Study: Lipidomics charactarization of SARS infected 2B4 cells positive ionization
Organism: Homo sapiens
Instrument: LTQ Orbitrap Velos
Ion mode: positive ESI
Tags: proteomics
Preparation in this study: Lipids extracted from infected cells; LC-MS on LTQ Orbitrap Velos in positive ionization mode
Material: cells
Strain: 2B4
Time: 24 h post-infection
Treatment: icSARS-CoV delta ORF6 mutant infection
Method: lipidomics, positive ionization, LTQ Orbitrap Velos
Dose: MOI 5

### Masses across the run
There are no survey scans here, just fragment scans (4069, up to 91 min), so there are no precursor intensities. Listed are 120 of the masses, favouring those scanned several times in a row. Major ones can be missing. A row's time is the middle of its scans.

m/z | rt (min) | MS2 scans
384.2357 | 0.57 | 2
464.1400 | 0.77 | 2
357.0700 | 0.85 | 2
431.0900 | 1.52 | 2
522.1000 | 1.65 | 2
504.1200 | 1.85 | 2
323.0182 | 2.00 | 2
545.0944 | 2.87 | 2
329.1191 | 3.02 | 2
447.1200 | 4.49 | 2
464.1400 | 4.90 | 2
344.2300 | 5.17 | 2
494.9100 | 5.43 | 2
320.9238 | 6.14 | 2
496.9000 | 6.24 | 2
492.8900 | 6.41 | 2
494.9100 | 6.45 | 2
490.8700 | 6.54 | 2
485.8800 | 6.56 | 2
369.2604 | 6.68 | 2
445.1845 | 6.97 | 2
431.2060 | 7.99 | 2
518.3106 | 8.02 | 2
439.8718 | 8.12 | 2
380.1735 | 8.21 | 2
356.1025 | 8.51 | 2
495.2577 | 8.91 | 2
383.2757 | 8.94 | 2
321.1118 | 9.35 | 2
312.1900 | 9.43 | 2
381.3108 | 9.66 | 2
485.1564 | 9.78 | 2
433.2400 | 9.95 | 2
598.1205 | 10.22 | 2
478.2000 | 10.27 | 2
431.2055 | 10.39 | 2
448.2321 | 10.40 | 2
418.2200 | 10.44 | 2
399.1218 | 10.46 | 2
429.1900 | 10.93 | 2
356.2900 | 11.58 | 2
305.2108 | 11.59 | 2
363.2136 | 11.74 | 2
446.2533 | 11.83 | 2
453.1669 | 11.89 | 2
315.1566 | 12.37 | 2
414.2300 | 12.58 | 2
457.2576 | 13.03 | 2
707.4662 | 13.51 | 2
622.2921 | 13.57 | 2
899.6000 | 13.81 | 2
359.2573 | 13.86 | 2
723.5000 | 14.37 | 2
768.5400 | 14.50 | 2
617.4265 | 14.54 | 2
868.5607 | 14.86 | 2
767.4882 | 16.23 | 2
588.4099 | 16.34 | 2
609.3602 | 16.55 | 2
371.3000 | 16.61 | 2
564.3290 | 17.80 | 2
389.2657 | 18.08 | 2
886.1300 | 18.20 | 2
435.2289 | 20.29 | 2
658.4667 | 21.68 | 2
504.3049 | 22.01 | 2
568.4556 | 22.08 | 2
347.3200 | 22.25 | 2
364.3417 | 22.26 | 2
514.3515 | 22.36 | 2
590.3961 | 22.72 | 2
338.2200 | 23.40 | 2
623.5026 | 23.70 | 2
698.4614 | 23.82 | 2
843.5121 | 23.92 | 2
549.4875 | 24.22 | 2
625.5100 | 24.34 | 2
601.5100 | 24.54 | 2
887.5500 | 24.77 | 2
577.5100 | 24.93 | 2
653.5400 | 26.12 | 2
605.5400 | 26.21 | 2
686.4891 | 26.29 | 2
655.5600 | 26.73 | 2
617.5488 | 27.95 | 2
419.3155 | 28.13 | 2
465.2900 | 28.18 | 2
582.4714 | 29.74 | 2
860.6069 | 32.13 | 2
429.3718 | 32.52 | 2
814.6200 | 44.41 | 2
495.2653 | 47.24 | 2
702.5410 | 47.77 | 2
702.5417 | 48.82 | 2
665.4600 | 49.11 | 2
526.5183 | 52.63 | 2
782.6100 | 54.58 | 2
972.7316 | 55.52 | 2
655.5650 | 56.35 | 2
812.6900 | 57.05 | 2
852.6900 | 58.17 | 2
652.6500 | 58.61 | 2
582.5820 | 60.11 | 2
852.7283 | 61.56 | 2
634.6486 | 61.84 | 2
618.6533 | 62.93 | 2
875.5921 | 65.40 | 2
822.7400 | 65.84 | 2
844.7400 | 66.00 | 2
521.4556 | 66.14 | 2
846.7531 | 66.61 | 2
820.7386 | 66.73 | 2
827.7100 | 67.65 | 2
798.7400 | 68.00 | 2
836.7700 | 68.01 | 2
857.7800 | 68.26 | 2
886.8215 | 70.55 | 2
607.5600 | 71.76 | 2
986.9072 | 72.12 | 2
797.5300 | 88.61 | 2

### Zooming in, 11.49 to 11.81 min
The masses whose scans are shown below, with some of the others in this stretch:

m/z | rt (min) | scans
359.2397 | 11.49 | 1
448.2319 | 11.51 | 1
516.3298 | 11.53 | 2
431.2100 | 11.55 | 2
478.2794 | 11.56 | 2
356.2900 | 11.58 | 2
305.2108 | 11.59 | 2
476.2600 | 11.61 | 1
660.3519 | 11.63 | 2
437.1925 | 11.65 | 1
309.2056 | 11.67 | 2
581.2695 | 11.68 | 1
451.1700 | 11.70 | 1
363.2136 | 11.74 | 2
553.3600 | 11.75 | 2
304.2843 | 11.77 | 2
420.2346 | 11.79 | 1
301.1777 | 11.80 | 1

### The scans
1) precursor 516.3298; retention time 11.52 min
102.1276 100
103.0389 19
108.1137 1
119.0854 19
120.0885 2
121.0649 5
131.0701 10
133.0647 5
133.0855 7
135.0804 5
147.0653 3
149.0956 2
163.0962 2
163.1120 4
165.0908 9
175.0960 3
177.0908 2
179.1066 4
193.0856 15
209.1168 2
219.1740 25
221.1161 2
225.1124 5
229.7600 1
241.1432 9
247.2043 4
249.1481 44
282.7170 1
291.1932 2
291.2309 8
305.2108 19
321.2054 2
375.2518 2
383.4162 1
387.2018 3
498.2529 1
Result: By mass alone: 133.0855 C6H13O3+, 131.0701 C6H11O3+, 121.0649 C8H9O+, 119.0854 C9H11+, 103.0389 C4H7O3+, 102.1276 C6H16N+. Formula candidates: C30H46NO6+, score 0.38. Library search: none.

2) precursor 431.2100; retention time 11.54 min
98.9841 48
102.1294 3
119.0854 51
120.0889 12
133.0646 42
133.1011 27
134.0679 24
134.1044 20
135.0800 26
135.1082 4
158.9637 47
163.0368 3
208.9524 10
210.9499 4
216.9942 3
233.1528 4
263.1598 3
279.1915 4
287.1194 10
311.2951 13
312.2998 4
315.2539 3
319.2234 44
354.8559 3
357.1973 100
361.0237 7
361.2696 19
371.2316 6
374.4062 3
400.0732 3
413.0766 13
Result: By mass alone: 135.0800 C9H11O+, 133.1011 C10H13+, 119.0854 C9H11+. Formula: undetermined. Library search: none.

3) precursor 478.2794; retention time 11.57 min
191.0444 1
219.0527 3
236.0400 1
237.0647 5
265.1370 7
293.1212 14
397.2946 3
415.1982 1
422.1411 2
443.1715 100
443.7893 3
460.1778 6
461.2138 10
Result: Composition C26H40NO7+; not identified further. A better scan would help confirm this. Much of the strong signal is not assigned to this ion.

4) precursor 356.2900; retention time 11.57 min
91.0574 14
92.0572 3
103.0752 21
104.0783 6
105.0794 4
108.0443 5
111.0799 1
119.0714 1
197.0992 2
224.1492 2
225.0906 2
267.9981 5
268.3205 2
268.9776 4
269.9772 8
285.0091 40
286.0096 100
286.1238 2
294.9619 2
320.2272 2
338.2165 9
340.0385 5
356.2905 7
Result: By mass alone: 108.0443 C6H6NO+, 103.0752 C5H11O2+. Formula: undetermined. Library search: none.

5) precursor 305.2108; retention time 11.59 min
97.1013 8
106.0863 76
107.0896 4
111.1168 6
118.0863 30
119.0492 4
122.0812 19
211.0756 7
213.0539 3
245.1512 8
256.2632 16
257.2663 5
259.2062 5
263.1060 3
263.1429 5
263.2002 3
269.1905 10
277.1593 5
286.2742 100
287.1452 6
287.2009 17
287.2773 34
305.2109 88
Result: Likely formula C19H28O3 ([M+H]+, ion C19H29O3+).

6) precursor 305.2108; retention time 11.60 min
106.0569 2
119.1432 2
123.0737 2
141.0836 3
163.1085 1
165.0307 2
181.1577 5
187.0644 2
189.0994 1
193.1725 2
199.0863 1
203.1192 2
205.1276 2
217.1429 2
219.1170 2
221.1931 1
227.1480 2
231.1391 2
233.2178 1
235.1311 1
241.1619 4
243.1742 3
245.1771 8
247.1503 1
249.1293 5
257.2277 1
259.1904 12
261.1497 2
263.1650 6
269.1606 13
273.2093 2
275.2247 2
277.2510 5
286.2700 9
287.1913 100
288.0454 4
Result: Ion formula probably C19H29O3+. Much of the strong signal is not assigned to this ion.

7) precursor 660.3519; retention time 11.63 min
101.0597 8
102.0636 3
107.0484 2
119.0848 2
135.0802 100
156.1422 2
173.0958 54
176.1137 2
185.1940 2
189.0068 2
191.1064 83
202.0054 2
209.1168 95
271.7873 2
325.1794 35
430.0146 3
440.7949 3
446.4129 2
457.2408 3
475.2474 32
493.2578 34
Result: Likely CC(C)(c1ccc(OCC(O)CO)cc1)c1ccc(OCC(O)COc2ccc(C(C)(C)c3ccc(OCC4CO4)cc3)cc2)cc1 (C39H46O8, [M+NH4]+). Confidence 0.77. Class: Benzene and substituted derivatives.
Chance of each structure for C39H46O8 [M+NH4]+:
CC(C)(c1ccc(OCC(O)CO)cc1)c1ccc(OCC(O)COc2ccc(C(C)(C)c3ccc(OCC4CO4)cc3)cc2)cc1 (77%)
none of these (23%)
Peaks:
101.0597 = C5H9O2+
135.0802 = C9H11O+
173.0958 = C12H13O+
191.1064 = C12H15O2+ from *C(C)(C)c1ccc(OCC2CO2)cc1
209.1168 = C12H17O3+ from *C(C)(C)c1ccc(OCC(O)CO)cc1
325.1794 = C21H25O3+
475.2474 = C30H35O5+ (C9H15NO3 lost)
493.2578 = C30H37O6+ (C9H13NO2 lost)

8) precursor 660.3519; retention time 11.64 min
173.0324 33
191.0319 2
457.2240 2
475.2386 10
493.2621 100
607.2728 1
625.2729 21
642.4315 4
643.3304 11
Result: Composition C39H50NO8+; not identified further. Confidence 0.96. Class: Benzene and substituted derivatives. A better scan would help confirm this.
Peaks:
173.0324 = C6H7NO5+•
493.2621 = C33H35NO3+•

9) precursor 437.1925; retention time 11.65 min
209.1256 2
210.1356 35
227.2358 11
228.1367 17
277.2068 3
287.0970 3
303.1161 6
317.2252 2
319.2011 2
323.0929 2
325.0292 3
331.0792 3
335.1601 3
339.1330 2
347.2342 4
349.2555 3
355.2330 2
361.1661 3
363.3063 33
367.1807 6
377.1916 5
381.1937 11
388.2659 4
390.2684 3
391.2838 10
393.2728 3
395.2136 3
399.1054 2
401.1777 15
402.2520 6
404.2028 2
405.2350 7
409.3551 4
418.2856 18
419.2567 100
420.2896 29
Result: Ion formula probably C24H30NaO6+. A better scan would help confirm this. Much of the strong signal is not assigned to this ion.

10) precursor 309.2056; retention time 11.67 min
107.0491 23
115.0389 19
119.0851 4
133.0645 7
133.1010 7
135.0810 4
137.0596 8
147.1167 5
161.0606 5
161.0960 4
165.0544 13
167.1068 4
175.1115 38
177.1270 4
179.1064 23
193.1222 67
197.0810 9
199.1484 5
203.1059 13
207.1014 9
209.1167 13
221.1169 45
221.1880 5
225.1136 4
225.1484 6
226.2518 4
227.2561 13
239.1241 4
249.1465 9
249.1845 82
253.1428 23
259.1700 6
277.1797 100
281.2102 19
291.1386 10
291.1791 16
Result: Likely formula C18H28O4 ([M+H]+, ion C18H29O4+). Confidence 0.73.
Peaks:
107.0491 = C7H7O+
115.0389 = C5H7O3+ (C13H22O lost)
133.0645 = C9H9O+ (C9H20O3 lost)
133.1010 = C10H13+ (C8H16O4 lost)
137.0596 = C8H9O2+ (C10H20O2 lost)
147.1167 = C11H15+ (C7H14O4 lost)
165.0544 = C9H9O3+ (C9H20O lost)
167.1068 = C10H15O2+ (C8H14O2 lost)
175.1115 = C12H15O+ (C6H14O3 lost)
177.1270 = C12H17O+ (C6H12O3 lost)
179.1064 = C11H15O2+ (C7H14O2 lost)
193.1222 = C12H17O2+ (C6H12O2 lost)
197.0810 = C10H13O4+ (C8H16 lost)
199.1484 = C15H19+
207.1014 = C12H15O3+ (C6H14O lost)
209.1167 = C12H17O3+ (C6H12O lost)
221.1169 = C13H17O3+ (C5H12O lost)
225.1484 = C13H21O3+ (C5H8O lost)
249.1845 = C16H25O2+ (C2H4O2 lost)
253.1428 = C14H21O4+ (C4H8 lost)
259.1700 = C17H23O2+
277.1797 = C17H25O3+ (CH4O lost)
281.2102 = C17H29O3+ (CO lost)

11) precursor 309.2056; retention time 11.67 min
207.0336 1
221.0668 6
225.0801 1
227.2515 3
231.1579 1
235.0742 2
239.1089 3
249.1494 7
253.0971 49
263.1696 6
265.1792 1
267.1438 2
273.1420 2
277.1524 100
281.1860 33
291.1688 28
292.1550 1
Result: Composition C18H29O4+; not identified further. A better scan would help confirm this. Much of the strong signal is not assigned to this ion.

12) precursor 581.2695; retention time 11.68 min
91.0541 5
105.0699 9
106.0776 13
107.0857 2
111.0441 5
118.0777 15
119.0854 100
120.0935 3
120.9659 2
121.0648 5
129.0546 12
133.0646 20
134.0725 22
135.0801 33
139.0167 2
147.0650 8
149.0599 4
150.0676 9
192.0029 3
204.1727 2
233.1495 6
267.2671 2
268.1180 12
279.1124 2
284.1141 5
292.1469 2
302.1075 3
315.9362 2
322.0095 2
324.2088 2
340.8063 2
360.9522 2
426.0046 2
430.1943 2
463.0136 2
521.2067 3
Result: By mass alone: 135.0801 C9H11O+, 129.0546 C6H9O3+, 121.0648 C8H9O+, 119.0854 C9H11+, 105.0699 C8H9+, 91.0541 C7H7+. Formula candidates: C28H41N2O11+, score 0.30. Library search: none.

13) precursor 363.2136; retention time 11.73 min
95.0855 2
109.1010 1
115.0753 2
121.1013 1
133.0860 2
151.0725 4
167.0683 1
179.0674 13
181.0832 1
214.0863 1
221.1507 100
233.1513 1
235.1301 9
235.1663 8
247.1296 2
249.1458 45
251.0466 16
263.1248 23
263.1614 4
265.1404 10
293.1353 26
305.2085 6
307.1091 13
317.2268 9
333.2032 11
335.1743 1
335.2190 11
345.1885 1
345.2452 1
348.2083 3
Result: Losses from the precursor: CO to 335.2190, CH2O to 333.2032. Formula: undetermined. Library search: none.

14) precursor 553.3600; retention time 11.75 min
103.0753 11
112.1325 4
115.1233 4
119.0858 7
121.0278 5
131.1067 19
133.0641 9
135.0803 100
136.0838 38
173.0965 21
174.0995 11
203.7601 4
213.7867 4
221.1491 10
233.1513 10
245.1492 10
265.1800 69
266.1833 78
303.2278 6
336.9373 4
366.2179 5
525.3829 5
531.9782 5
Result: By mass alone: 135.0803 C9H11O+, 131.1067 C7H15O2+, 119.0858 C9H11+, 103.0753 C5H11O2+. Formula candidates: C26H54N2O8P+, score 0.23. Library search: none.

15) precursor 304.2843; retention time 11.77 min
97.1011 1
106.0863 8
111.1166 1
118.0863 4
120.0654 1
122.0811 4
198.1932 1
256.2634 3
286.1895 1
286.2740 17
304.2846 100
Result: Tentatively N,N-bis(2-hydroxyethyl)tridecan-1-amine oxide, CCCCCCCCCCCCC[N+]([O-])(CCO)CCO or a related isomer (C17H37NO3, [M+H]+). Confidence 0.68.
Peaks:
97.1011 = C7H13+
106.0863 = C4H12NO2+ (C13H26O lost)
111.1166 = C8H15+
118.0863 = C5H12NO2+ (C12H26O lost)
120.0654 = C4H10NO3+ (C13H28 lost)
122.0811 = C4H12NO3+ (C13H26 lost)
256.2634 = C16H34NO+ (CH4O2 lost)
286.2740 = C17H36NO2+ (H2O lost)
304.2846 = C17H38NO3+ precursor

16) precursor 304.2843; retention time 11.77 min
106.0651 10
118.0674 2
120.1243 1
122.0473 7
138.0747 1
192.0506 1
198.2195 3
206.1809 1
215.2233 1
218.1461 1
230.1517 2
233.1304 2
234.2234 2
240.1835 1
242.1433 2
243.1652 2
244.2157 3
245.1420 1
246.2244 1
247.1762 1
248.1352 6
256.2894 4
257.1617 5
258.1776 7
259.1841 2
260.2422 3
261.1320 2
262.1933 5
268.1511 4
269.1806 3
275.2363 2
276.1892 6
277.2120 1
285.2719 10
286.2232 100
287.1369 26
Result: Ion formula probably C17H38NO3+. A better scan would help confirm this. Much of the strong signal is not assigned to this ion.

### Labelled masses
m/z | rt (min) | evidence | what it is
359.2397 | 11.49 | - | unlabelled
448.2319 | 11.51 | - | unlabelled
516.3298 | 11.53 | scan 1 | unlabelled
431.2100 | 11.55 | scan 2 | unlabelled
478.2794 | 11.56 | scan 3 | probably C26H40NO7+ (the spectrum may be mixed)
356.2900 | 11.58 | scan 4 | unlabelled
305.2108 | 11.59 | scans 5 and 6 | probably C19H28O3 [M+H]+
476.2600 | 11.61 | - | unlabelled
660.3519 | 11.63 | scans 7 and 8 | likely CC(C)(c1ccc(OCC(O)CO)cc1)c1ccc(OCC(O)COc2ccc(C(C)(C)c3ccc(OCC4CO4)cc3)cc2)cc1, C39H46O8 [M+NH4]+, usually a lab contaminant
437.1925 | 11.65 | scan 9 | tentatively C24H30NaO6+ (the spectrum may be mixed)
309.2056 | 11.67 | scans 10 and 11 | probably C18H28O4 [M+H]+
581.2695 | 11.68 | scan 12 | unlabelled
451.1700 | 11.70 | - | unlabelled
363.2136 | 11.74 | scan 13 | unlabelled
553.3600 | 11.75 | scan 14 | unlabelled
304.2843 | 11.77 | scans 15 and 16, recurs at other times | tentatively N,N-bis(2-hydroxyethyl)tridecan-1-amine oxide or an isomer, C17H37NO3 [M+H]+, usually a lab contaminant (perhaps background, or a peak's tail)
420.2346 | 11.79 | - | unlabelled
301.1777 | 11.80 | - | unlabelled